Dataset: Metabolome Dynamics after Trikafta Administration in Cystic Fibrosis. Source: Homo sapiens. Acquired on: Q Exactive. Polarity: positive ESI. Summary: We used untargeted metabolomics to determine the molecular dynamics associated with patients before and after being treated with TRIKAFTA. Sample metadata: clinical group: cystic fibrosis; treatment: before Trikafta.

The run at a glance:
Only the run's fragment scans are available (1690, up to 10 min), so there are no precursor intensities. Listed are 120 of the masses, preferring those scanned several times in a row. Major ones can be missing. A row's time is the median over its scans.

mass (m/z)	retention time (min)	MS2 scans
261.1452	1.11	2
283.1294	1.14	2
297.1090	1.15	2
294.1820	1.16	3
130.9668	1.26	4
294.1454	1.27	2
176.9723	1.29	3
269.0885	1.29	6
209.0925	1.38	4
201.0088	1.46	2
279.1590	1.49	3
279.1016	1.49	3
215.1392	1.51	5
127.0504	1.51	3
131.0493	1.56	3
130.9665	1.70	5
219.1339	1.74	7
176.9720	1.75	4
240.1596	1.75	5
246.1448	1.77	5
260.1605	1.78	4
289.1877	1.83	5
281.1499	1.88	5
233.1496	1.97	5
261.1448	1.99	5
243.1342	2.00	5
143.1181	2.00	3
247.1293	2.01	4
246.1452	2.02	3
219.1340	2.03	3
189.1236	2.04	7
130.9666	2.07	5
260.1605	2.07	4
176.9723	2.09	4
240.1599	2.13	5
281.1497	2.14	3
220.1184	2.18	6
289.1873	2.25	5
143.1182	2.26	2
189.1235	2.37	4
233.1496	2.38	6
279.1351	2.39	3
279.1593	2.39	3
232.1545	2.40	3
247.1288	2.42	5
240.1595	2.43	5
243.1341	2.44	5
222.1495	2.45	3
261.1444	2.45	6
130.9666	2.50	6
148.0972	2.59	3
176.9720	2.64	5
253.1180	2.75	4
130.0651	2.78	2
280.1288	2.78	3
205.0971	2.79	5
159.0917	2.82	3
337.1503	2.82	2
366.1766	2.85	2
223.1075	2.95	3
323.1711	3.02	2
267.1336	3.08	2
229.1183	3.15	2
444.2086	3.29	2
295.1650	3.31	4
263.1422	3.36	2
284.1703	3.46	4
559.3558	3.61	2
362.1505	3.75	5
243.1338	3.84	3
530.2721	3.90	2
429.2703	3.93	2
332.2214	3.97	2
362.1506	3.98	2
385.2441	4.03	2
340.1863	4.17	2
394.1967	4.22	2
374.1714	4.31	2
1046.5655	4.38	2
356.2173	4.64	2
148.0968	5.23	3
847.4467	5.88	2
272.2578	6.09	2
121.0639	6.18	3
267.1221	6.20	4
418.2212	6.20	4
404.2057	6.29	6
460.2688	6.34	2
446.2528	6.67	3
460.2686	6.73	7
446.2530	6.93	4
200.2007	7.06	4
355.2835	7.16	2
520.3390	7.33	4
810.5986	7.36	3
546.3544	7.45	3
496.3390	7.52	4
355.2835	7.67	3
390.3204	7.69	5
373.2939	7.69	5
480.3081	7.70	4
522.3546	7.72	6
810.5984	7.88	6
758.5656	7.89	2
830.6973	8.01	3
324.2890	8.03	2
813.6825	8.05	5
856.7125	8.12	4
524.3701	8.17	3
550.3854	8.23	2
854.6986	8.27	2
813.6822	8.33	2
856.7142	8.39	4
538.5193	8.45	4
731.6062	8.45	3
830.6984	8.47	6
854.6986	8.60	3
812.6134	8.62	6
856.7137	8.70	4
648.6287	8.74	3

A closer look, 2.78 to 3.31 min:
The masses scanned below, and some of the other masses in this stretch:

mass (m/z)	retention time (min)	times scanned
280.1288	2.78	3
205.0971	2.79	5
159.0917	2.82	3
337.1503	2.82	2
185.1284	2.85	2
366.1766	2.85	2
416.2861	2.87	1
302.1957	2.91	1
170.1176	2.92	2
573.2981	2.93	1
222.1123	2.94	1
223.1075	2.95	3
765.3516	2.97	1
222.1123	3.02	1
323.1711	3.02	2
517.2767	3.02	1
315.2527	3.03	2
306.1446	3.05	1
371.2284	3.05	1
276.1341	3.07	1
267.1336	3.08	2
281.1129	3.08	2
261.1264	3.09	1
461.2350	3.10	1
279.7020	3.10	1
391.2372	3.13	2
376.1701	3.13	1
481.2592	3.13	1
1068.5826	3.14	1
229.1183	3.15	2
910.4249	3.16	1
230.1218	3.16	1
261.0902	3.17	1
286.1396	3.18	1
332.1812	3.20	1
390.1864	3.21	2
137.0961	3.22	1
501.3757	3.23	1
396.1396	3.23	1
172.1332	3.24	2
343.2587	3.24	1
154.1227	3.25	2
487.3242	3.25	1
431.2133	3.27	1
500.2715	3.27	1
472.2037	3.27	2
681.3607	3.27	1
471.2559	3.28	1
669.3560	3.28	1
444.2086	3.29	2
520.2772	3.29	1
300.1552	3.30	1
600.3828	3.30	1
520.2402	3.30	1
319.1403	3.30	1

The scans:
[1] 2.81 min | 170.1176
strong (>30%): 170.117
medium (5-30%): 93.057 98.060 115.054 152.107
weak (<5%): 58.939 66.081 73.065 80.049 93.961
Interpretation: Ion C9H16NO2+, likely [M+H]+ of C9H15NO2; structure open.
Annotated peaks:
73.065 C4H9O+
80.049 C5H6N+
93.057 C6H7N+•
98.060 C5H8NO+
152.107 C9H14NO+
170.117 precursor
Ranked candidates for C9H15NO2 [M+H]+:
CC12CCC(=O)N1CCCCO2, p=11%
not listed, p=89%

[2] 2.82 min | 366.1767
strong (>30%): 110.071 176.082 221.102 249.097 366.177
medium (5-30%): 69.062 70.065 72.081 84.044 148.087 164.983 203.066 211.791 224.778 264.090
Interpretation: Composition C16H24N5O5+; not identified further. Likely class: Polypeptides.
Annotated peaks:
70.065 C4H8N+
72.081 C4H10N+
84.044 C4H6NO+
110.071 C5H8N3+
148.087 C8H10N3+
176.082 C9H10N3O+
203.066 C7H11N2O5+
221.102 C10H13N4O2+
249.097 C11H13N4O3+
366.177 precursor

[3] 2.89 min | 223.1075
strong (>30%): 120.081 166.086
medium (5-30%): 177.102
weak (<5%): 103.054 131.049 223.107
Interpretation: Glycyl-L-phenylalanine, C11H14N2O3, [M+H]+, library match (level 2). SMILES NCC(=O)NC(Cc1ccccc1)C(=O)O. Class: Carboxylic acids and derivatives.
Annotated peaks:
103.054 C8H7+
120.081 C8H10N+ phenylalanine immonium
131.049 C9H7O+
166.086 C9H12NO2+ (piece *NC(Cc1ccccc1)C(=O)O)
177.102 C10H13N2O+
223.107 precursor

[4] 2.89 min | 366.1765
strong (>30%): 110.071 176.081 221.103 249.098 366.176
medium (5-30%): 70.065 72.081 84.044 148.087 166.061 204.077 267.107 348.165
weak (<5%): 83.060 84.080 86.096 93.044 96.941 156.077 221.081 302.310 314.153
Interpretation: Composition C16H24N5O5+; not identified further. Likely class: Polypeptides.
Annotated peaks:
70.065 C4H8N+
72.081 C4H10N+
83.060 C4H7N2+
84.044 C4H6NO+
110.071 C5H8N3+
148.087 C8H10N3+
166.061 C7H8N3O2+
176.081 C9H10N3O+
204.077 C10H10N3O2+
221.103 C10H13N4O2+
249.098 C11H13N4O3+
267.107 C11H15N4O4+
348.165 C16H22N5O4+
366.176 precursor

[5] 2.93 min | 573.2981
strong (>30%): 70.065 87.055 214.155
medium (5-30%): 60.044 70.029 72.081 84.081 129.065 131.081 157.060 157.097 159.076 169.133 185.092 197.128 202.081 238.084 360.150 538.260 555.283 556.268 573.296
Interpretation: Tentative composition C23H41N8O9+. Another ion of the same compound would help confirm this.
Annotated peaks:
60.044 C2H6NO+
70.029 C3H4NO+
70.065 C4H8N+
72.081 C4H10N+
84.081 C5H10N+
87.055 C3H7N2O+
129.065 C5H9N2O2+
131.081 C5H11N2O2+
157.060 C6H9N2O3+
157.097 C7H13N2O2+
159.076 C6H11N2O3+
169.133 C9H17N2O+
185.092 C8H13N2O3+
197.128 C10H17N2O2+
202.081 C7H12N3O4+
214.155 C10H20N3O2+
360.150 C13H22N5O7+
538.260 C23H36N7O8+
573.296 precursor

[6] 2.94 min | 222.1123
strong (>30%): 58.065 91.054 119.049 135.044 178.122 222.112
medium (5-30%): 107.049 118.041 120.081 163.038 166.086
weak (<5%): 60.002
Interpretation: Composition C12H16NO3+; not identified further.
Annotated peaks:
58.065 C3H8N+
91.054 C7H7+
107.049 C7H7O+
118.041 C8H6O+•
119.049 C8H7O+
120.081 C8H10N+
135.044 C8H7O2+
163.038 C9H7O3+
166.086 C9H12NO2+
178.122 C11H16NO+
222.112 precursor

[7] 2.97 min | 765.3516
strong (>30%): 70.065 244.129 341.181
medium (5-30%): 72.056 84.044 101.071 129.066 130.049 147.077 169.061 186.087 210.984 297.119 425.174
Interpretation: Ion C32H49N10O12+, likely [M+H]+ of C32H48N10O12; structure open. Likely class: Polypeptides.
Annotated peaks:
70.065 C4H8N+
84.044 C4H6NO+
101.071 C4H9N2O+
129.066 C5H9N2O2+
130.049 C5H8NO3+
147.077 C5H11N2O3+
169.061 C7H9N2O3+
186.087 C7H12N3O3+
210.984 C3H3N2O9+
Ranked candidates for C32H48N10O12 [M+H]+:
NC(=O)CCC(NC(=O)C1CCCN1C(=O)C1CCCN1C(=O)C(CCC(N)=O)NC(=O)C(CCC(N)=O)NC(=O)CNC(=O)C1CCC(=O)N1)C(=O)O (in silico), p=21%
not listed, p=79%

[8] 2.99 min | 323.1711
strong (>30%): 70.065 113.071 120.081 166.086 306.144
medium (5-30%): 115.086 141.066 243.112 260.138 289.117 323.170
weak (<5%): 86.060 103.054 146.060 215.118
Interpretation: Ion C15H23N4O4+, likely [M+H]+ of C15H22N4O4; structure open. Likely class: Carboxylic acids and derivatives.
Annotated peaks:
70.065 C4H8N+
113.071 C5H9N2O+
115.086 C5H11N2O+
120.081 C8H10N+
141.066 C6H9N2O2+
146.060 C9H8NO+
166.086 C9H12NO2+
215.118 C13H15N2O+
243.112 C14H15N2O2+
260.138 C14H18N3O2+
306.144 C15H20N3O4+
323.170 precursor
Ranked candidates for C15H22N4O4 [M+H]+:
NC(=O)NCCCC(N)C(=O)NC(Cc1ccccc1)C(=O)O (in silico), p=21%
not listed, p=79%

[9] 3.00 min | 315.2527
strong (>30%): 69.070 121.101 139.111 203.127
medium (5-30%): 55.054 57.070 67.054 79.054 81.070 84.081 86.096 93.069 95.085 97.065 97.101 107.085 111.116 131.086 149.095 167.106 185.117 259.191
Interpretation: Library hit: Dibutyl sebacate; C18H34O4; [M+H]+; CCCCOC(=O)CCCCCCCCC(=O)OCCCC. Class: Lipids and lipid-like molecules / Fatty Acyls.
Annotated peaks:
55.054 C4H7+
57.070 C4H9+ (piece *CCCC)
67.054 C5H7+
69.070 C5H9+
79.054 C6H7+
81.070 C6H9+
93.069 C7H9+
95.085 C7H11+
97.065 C6H9O+
97.101 C7H13+
107.085 C8H11+
111.116 C8H15+
121.101 C9H13+
131.086 C10H11+
139.111 C9H15O+
149.095 C10H13O+
167.106 C10H15O2+
185.117 C10H17O3+
203.127 C10H19O4+

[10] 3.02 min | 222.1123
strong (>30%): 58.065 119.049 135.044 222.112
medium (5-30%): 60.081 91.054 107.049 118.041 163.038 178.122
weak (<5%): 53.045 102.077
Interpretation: Composition C12H16NO3+; not identified further.
Annotated peaks:
58.065 C3H8N+
60.081 C3H10N+
91.054 C7H7+
107.049 C7H7O+
118.041 C8H6O+•
119.049 C8H7O+
135.044 C8H7O2+
163.038 C9H7O3+
178.122 C11H16NO+
222.112 precursor

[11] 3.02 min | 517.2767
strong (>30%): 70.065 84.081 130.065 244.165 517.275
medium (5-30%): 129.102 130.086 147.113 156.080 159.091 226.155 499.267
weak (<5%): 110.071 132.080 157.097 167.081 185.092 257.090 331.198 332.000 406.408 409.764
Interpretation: Ion C25H37N6O6+, likely [M+H]+ of C25H36N6O6; structure open. Likely class: Polypeptides.
Annotated peaks:
70.065 C4H8N+
84.081 C5H10N+
110.071 C5H8N3+
129.102 C6H13N2O+
130.065 C9H8N+
130.086 C6H12NO2+
147.113 C6H15N2O2+
156.080 C11H10N+
159.091 C10H11N2+
226.155 C11H20N3O2+
244.165 C11H22N3O3+
499.267 C25H35N6O5+
517.275 precursor
Ranked candidates for C25H36N6O6 [M+H]+:
NCCCCC(NC(=O)C1CCCN1C(=O)C(CO)NC(=O)C(N)Cc1c[nH]c2ccccc12)C(=O)O (in silico), p=20%
not listed, p=80%

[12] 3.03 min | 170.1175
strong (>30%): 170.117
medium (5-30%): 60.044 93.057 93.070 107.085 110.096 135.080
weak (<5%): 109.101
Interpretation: Ion C9H16NO2+, likely [M+H]+ of C9H15NO2; structure open.
Annotated peaks:
60.044 C2H6NO+
93.057 C6H7N+•
93.070 C7H9+
107.085 C8H11+
109.101 C8H13+
110.096 C7H12N+
135.080 C9H11O+
170.117 precursor
Ranked candidates for C9H15NO2 [M+H]+:
3-amino-3-cyclohex-3-en-1-ylpropanoic acid, NC(CC(=O)O)C1CC=CCC1, p=9%
3-amino-3-cyclohex-2-en-1-ylpropanoic acid, NC(CC(=O)O)C1C=CCCC1, p=4%
not listed, p=87%

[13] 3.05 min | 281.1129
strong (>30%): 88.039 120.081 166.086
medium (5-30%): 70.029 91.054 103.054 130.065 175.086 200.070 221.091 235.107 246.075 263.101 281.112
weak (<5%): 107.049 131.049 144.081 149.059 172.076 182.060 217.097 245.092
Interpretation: C13H16N2O5, seen as [M+H]+. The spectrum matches Asp-Phe, NC(CC(=O)O)C(=O)NC(Cc1ccccc1)C(=O)O (MSI level 2). Belongs to Organic acids and derivatives > Carboxylic acids and derivatives.
Annotated peaks:
70.029 C3H4NO+
88.039 C3H6NO2+
91.054 C7H7+ benzyl/tropylium
103.054 C8H7+
107.049 C7H7O+
120.081 C8H10N+ phenylalanine immonium
130.065 C9H8N+
131.049 C9H7O+
144.081 C10H10N+
149.059 C9H9O2+ (piece *C(Cc1ccccc1)C(=O)O)
166.086 C9H12NO2+ (piece *NC(Cc1ccccc1)C(=O)O)
172.076 C11H10NO+
175.086 C10H11N2O+
182.060 C12H8NO+
200.070 C12H10NO2+
217.097 C12H13N2O2+
221.091 C11H13N2O3+ (piece *C(N)C(=O)NC(Cc1ccccc1)C(=O)O)
235.107 C12H15N2O3+
245.092 C13H13N2O3+
246.075 C13H12NO4+
263.101 C13H15N2O4+
281.112 precursor

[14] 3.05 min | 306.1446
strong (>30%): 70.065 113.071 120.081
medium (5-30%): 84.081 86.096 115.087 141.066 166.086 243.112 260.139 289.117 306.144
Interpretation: Appears at about the same time as scan 8, and together they fit one molecule, C15H22N4O4, as [M+H]+ there and [M+H-NH3]+ here. So this ion is probably C15H20N3O4+.
Annotated peaks:
70.065 C4H8N+
84.081 C5H10N+
86.096 C5H12N+
113.071 C5H9N2O+
115.087 C5H11N2O+
120.081 C8H10N+
141.066 C6H9N2O2+
166.086 C9H12NO2+
243.112 C14H15N2O2+
260.139 C14H18N3O2+
289.117 C15H17N2O4+
306.144 precursor

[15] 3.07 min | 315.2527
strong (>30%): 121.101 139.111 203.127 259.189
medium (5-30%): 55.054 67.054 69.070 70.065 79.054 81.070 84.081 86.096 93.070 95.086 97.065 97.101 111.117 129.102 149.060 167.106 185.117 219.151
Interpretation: Putatively Dibutyl sebacate (C18H34O4, [M+H]+): CCCCOC(=O)CCCCCCCCC(=O)OCCCC. Belongs to Lipids and lipid-like molecules / Fatty Acyls.
Annotated peaks:
55.054 C4H7+
67.054 C5H7+
69.070 C5H9+
79.054 C6H7+
81.070 C6H9+
93.070 C7H9+
95.086 C7H11+
97.065 C6H9O+
97.101 C7H13+
111.117 C8H15+
121.101 C9H13+
139.111 C9H15O+
167.106 C10H15O2+
185.117 C10H17O3+
203.127 C10H19O4+
259.189 C14H27O4+ (piece *OC(=O)CCCCCCCCC(=O)OCCCC)

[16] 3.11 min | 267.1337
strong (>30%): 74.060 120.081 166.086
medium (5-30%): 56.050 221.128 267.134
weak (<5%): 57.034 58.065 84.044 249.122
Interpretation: [M+H]+ of H-Thr-Phe-OH (C13H18N2O4); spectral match. CC(O)C(N)C(=O)NC(Cc1ccccc1)C(=O)O. (Carboxylic acids and derivatives).
Annotated peaks:
56.050 C3H6N+
57.034 C3H5O+
58.065 C3H8N+
74.060 C3H8NO+
84.044 C4H6NO+
120.081 C8H10N+ phenylalanine immonium
166.086 C9H12NO2+ (piece *NC(Cc1ccccc1)C(=O)O)
221.128 C12H17N2O2+
249.122 C13H17N2O3+
267.134 precursor

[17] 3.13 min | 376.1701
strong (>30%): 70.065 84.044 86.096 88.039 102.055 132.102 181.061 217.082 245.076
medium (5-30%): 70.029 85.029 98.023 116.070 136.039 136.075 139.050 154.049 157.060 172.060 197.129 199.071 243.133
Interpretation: Ion C15H26N3O8+, likely [M+H]+ of C15H25N3O8; structure open. Likely class: Polypeptides.
Annotated peaks:
70.029 C3H4NO+
70.065 C4H8N+
84.044 C4H6NO+
85.029 C4H5O2+
86.096 C5H12N+
88.039 C3H6NO2+
98.023 C4H4NO2+
102.055 C4H8NO2+
116.070 C5H10NO2+
132.102 C6H14NO2+
136.039 C7H6NO2+
136.075 C8H10NO+
139.050 C6H7N2O2+
154.049 C7H8NO3+
157.060 C6H9N2O3+
172.060 C7H10NO4+
181.061 C8H9N2O3+
199.071 C8H11N2O4+
217.082 C8H13N2O5+
243.133 C11H19N2O4+
245.076 C9H13N2O6+
Ranked candidates for C15H25N3O8 [M+H]+:
Asp-Glu-Leu, CC(C)CC(NC(=O)C(CCC(=O)O)NC(=O)C(N)CC(=O)O)C(=O)O, p=10%
Asp-Glu-Ile, CCC(C)C(NC(=O)C(CCC(=O)O)NC(=O)C(N)CC(=O)O)C(=O)O, p=7%
Glu-Asp-Ile, CCC(C)C(NC(=O)C(CC(=O)O)NC(=O)C(N)CCC(=O)O)C(=O)O, p=4%
not listed, p=79%

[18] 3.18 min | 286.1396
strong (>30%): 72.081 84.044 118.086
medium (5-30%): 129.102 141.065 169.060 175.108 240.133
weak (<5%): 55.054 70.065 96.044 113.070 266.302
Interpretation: Ion C12H20N3O5+, likely [M+H]+ of C12H19N3O5; structure open. Likely class: Carboxylic acids and derivatives.
Annotated peaks:
55.054 C4H7+
70.065 C4H8N+
72.081 C4H10N+
84.044 C4H6NO+
118.086 C5H12NO2+
129.102 C6H13N2O+
141.065 C6H9N2O2+
169.060 C7H9N2O3+
175.108 C7H15N2O3+
240.133 C11H18N3O3+
Ranked candidates:
CC(C)C(NC(=O)CNC(=O)C1CCC(=O)N1)C(=O)O as [M+H]+ (in silico), p=19%
Glu-Gly-Val, CC(C)C(NC(=O)CNC(=O)C(N)CCC(=O)O)C(=O)O as [M+H-H2O]+, p=5%
not listed, p=76%

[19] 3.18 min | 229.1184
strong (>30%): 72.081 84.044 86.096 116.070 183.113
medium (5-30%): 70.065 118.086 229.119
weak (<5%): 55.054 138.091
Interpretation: Ion C10H17N2O4+, likely [M+H]+ of C10H16N2O4; structure open. Likely class: Carboxylic acids and derivatives.
Annotated peaks:
70.065 C4H8N+
72.081 C4H10N+
84.044 C4H6NO+
86.096 C5H12N+
116.070 C5H10NO2+
118.086 C5H12NO2+
183.113 C9H15N2O2+
229.119 precursor
Ranked candidates for C10H16N2O4 [M+H]+:
Pyroglutamylvaline, CC(C)C(NC(=O)C1CCC(=O)N1)C(=O)O, p=24%
Hydroxyprolyl-Proline, O=C(O)C1CCCN1C(=O)C1CC(O)CN1, p=3%
CC(C)C(N)C(=O)N1C(=O)CCC1C(=O)O, p=3%
not listed, p=70%

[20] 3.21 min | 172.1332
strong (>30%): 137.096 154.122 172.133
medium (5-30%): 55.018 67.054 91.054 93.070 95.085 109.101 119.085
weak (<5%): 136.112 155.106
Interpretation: [M+H]+ of gabapentin (C9H17NO2); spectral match. NCC1(CC(=O)O)CCCCC1. Compound class: Organic acids and derivatives > Carboxylic acids and derivatives.
Annotated peaks:
55.018 C3H3O+
67.054 C5H7+
91.054 C7H7+
93.070 C7H9+
95.085 C7H11+
109.101 C8H13+
119.085 C9H11+
136.112 C9H14N+
137.096 C9H13O+
154.122 C9H16NO+
155.106 C9H15O2+
172.133 precursor

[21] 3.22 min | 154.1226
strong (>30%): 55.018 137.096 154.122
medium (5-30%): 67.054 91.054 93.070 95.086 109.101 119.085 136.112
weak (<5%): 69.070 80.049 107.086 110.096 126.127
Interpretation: Comes out with scan 20, and the two masses fit one molecule, C9H17NO2, as [M+H]+ there and [M+H-H2O]+ here. That would make the ion C9H16NO+.
Annotated peaks:
55.018 C3H3O+
67.054 C5H7+
91.054 C7H7+
93.070 C7H9+
95.086 C7H11+
109.101 C8H13+
110.096 C7H12N+
119.085 C9H11+
126.127 C8H16N+
136.112 C9H14N+
137.096 C9H13O+
154.122 precursor

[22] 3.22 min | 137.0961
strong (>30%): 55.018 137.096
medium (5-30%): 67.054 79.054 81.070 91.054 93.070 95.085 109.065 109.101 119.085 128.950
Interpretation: Composition C9H13O+; not identified further. Possibly formed in the source.
Annotated peaks:
55.018 C3H3O+
67.054 C5H7+
79.054 C6H7+
81.070 C6H9+
91.054 C7H7+
93.070 C7H9+
95.085 C7H11+
109.065 C7H9O+
109.101 C8H13+
119.085 C9H11+
137.096 precursor

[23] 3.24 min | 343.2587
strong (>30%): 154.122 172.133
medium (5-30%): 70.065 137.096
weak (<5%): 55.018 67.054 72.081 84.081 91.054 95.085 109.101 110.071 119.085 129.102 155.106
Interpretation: Elutes with scan 20, and the two masses fit one molecule, C9H17NO2, as [M+H]+ there and [2M+H]+ here. The ion is then C18H35N2O4+.
Annotated peaks:
55.018 C3H3O+
70.065 C4H8N+
119.085 C9H11+
137.096 C9H13O+
154.122 C9H16NO+
172.133 C9H18NO2+

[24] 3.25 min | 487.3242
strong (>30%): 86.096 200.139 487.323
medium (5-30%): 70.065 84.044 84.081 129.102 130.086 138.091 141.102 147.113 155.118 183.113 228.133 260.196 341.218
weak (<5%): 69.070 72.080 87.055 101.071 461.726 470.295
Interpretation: Ion C22H43N6O6+, likely [M+H]+ of C22H42N6O6; structure open. Likely class: Polypeptides.
Annotated peaks:
69.070 C5H9+
70.065 C4H8N+
72.080 C4H10N+
84.044 C4H6NO+
84.081 C5H10N+
86.096 C5H12N+
87.055 C3H7N2O+
101.071 C4H9N2O+
129.102 C6H13N2O+
130.086 C6H12NO2+
138.091 C8H12NO+
141.102 C7H13N2O+
147.113 C6H15N2O2+
155.118 C8H15N2O+
183.113 C9H15N2O2+
200.139 C9H18N3O2+
228.133 C10H18N3O3+
260.196 C12H26N3O3+
341.218 C16H29N4O4+
470.295 C22H40N5O6+
487.323 precursor

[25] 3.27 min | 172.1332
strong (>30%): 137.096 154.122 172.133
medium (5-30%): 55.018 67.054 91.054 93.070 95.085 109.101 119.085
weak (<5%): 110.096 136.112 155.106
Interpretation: gabapentin, C9H17NO2, [M+H]+, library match (level 2). SMILES NCC1(CC(=O)O)CCCCC1. Belongs to Organic acids and derivatives / Carboxylic acids and derivatives.
Annotated peaks:
55.018 C3H3O+
67.054 C5H7+
91.054 C7H7+
93.070 C7H9+
95.085 C7H11+
109.101 C8H13+
110.096 C7H12N+
119.085 C9H11+
136.112 C9H14N+
137.096 C9H13O+
154.122 C9H16NO+
155.106 C9H15O2+
172.133 precursor

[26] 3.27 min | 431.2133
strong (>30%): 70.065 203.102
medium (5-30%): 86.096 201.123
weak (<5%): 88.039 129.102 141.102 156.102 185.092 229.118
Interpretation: Ion C18H31N4O8+, likely [M+H]+ of C18H30N4O8; structure open. Likely class: Polypeptides.
Annotated peaks:
70.065 C4H8N+
86.096 C5H12N+
201.123 C9H17N2O3+
203.102 C8H15N2O4+
Ranked candidates for C18H30N4O8 [M+H]+:
CCC(C)C(NC(=O)C(N)CC(=O)O)C(=O)N1CCCC1C(=O)NC(CO)C(=O)O (in silico), p=11%
CC(C)CC(NC(=O)C(N)CC(=O)O)C(=O)N1CCCC1C(=O)NC(CO)C(=O)O (in silico), p=6%
not listed, p=83%

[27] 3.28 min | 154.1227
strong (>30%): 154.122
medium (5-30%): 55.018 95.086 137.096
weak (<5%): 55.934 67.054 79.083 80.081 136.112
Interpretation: Comes out with scan 20, and together they fit one molecule, C9H17NO2, as [M+H]+ there and [M+H-H2O]+ here. The ion is then C9H16NO+.
Annotated peaks:
55.018 C3H3O+
67.054 C5H7+
95.086 C7H11+
136.112 C9H14N+
137.096 C9H13O+
154.122 precursor

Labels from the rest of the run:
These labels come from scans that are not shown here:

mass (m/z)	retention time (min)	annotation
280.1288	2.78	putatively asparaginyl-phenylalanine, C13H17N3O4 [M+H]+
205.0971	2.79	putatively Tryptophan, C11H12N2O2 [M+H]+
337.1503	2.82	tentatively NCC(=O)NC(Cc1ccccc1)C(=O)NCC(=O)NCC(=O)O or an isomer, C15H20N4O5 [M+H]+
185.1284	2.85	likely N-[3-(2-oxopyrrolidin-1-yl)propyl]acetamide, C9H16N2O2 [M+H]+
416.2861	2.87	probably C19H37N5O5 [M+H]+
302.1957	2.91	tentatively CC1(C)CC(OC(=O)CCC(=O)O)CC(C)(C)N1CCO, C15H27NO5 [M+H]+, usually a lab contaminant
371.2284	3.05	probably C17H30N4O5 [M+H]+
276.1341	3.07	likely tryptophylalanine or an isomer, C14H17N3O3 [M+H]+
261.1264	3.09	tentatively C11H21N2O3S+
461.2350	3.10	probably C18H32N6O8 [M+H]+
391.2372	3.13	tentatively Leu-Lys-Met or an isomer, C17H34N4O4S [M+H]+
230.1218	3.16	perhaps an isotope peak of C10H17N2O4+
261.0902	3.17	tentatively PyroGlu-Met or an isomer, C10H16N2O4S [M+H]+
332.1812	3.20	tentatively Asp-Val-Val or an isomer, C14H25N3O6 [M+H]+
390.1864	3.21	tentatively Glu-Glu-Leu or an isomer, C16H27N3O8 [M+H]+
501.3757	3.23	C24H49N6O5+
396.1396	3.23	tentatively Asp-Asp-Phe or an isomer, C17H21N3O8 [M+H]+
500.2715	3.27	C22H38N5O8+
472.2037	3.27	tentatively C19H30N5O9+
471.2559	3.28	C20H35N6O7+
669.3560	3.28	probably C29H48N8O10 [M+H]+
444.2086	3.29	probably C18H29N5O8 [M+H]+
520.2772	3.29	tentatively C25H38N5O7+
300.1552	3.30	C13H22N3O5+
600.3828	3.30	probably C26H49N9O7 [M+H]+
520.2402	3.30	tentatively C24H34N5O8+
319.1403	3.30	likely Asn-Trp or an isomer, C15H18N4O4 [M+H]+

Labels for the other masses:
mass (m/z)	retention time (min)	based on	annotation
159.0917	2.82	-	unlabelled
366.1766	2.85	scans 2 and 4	C16H24N5O5+
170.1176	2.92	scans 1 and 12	probably C9H15NO2 [M+H]+
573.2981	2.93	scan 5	tentatively C23H41N8O9+
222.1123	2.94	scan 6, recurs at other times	C12H16NO3+ (perhaps background, or a peak's tail)
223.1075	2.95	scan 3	putatively Glycyl-L-phenylalanine, C11H14N2O3 [M+H]+
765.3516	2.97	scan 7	probably C32H48N10O12 [M+H]+
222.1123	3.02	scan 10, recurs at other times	C12H16NO3+ (perhaps background, or a peak's tail)
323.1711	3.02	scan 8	probably C15H22N4O4 [M+H]+
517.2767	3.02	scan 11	probably C25H36N6O6 [M+H]+
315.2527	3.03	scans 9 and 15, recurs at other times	putatively Dibutyl sebacate, C18H34O4 [M+H]+, usually a lab contaminant (perhaps background, or a peak's tail)
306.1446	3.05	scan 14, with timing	probably [M+H-NH3]+ of the molecule that gives 323.1711 (C15H22N4O4)
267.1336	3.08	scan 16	putatively H-Thr-Phe-OH, C13H18N2O4 [M+H]+
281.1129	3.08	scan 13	putatively Asp-Phe, C13H16N2O5 [M+H]+
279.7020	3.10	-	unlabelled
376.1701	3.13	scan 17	probably C15H25N3O8 [M+H]+
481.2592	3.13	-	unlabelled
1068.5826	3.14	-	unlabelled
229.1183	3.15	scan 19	probably C10H16N2O4 [M+H]+
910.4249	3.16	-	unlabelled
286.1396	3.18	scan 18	probably C12H19N3O5 [M+H]+
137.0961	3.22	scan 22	C9H13O+
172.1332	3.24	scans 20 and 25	putatively gabapentin, C9H17NO2 [M+H]+
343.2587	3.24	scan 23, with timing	probably [2M+H]+ of the molecule that gives 172.1332 (putatively gabapentin)
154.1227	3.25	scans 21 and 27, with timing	probably [M+H-H2O]+ of the molecule that gives 172.1332 (putatively gabapentin)
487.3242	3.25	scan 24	probably C22H42N6O6 [M+H]+
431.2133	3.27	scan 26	probably C18H30N4O8 [M+H]+
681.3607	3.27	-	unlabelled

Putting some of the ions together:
- At 3.02 min, 2 masses probably come from one molecule, C15H22N4O4: 323.1711 [M+H]+ and 306.1446 [M+H-NH3]+.
- At 3.24 min, 3 masses probably come from one molecule, putatively gabapentin (C9H17NO2): 172.1332 [M+H]+, 154.1227 [M+H-H2O]+ and 343.2587 [2M+H]+.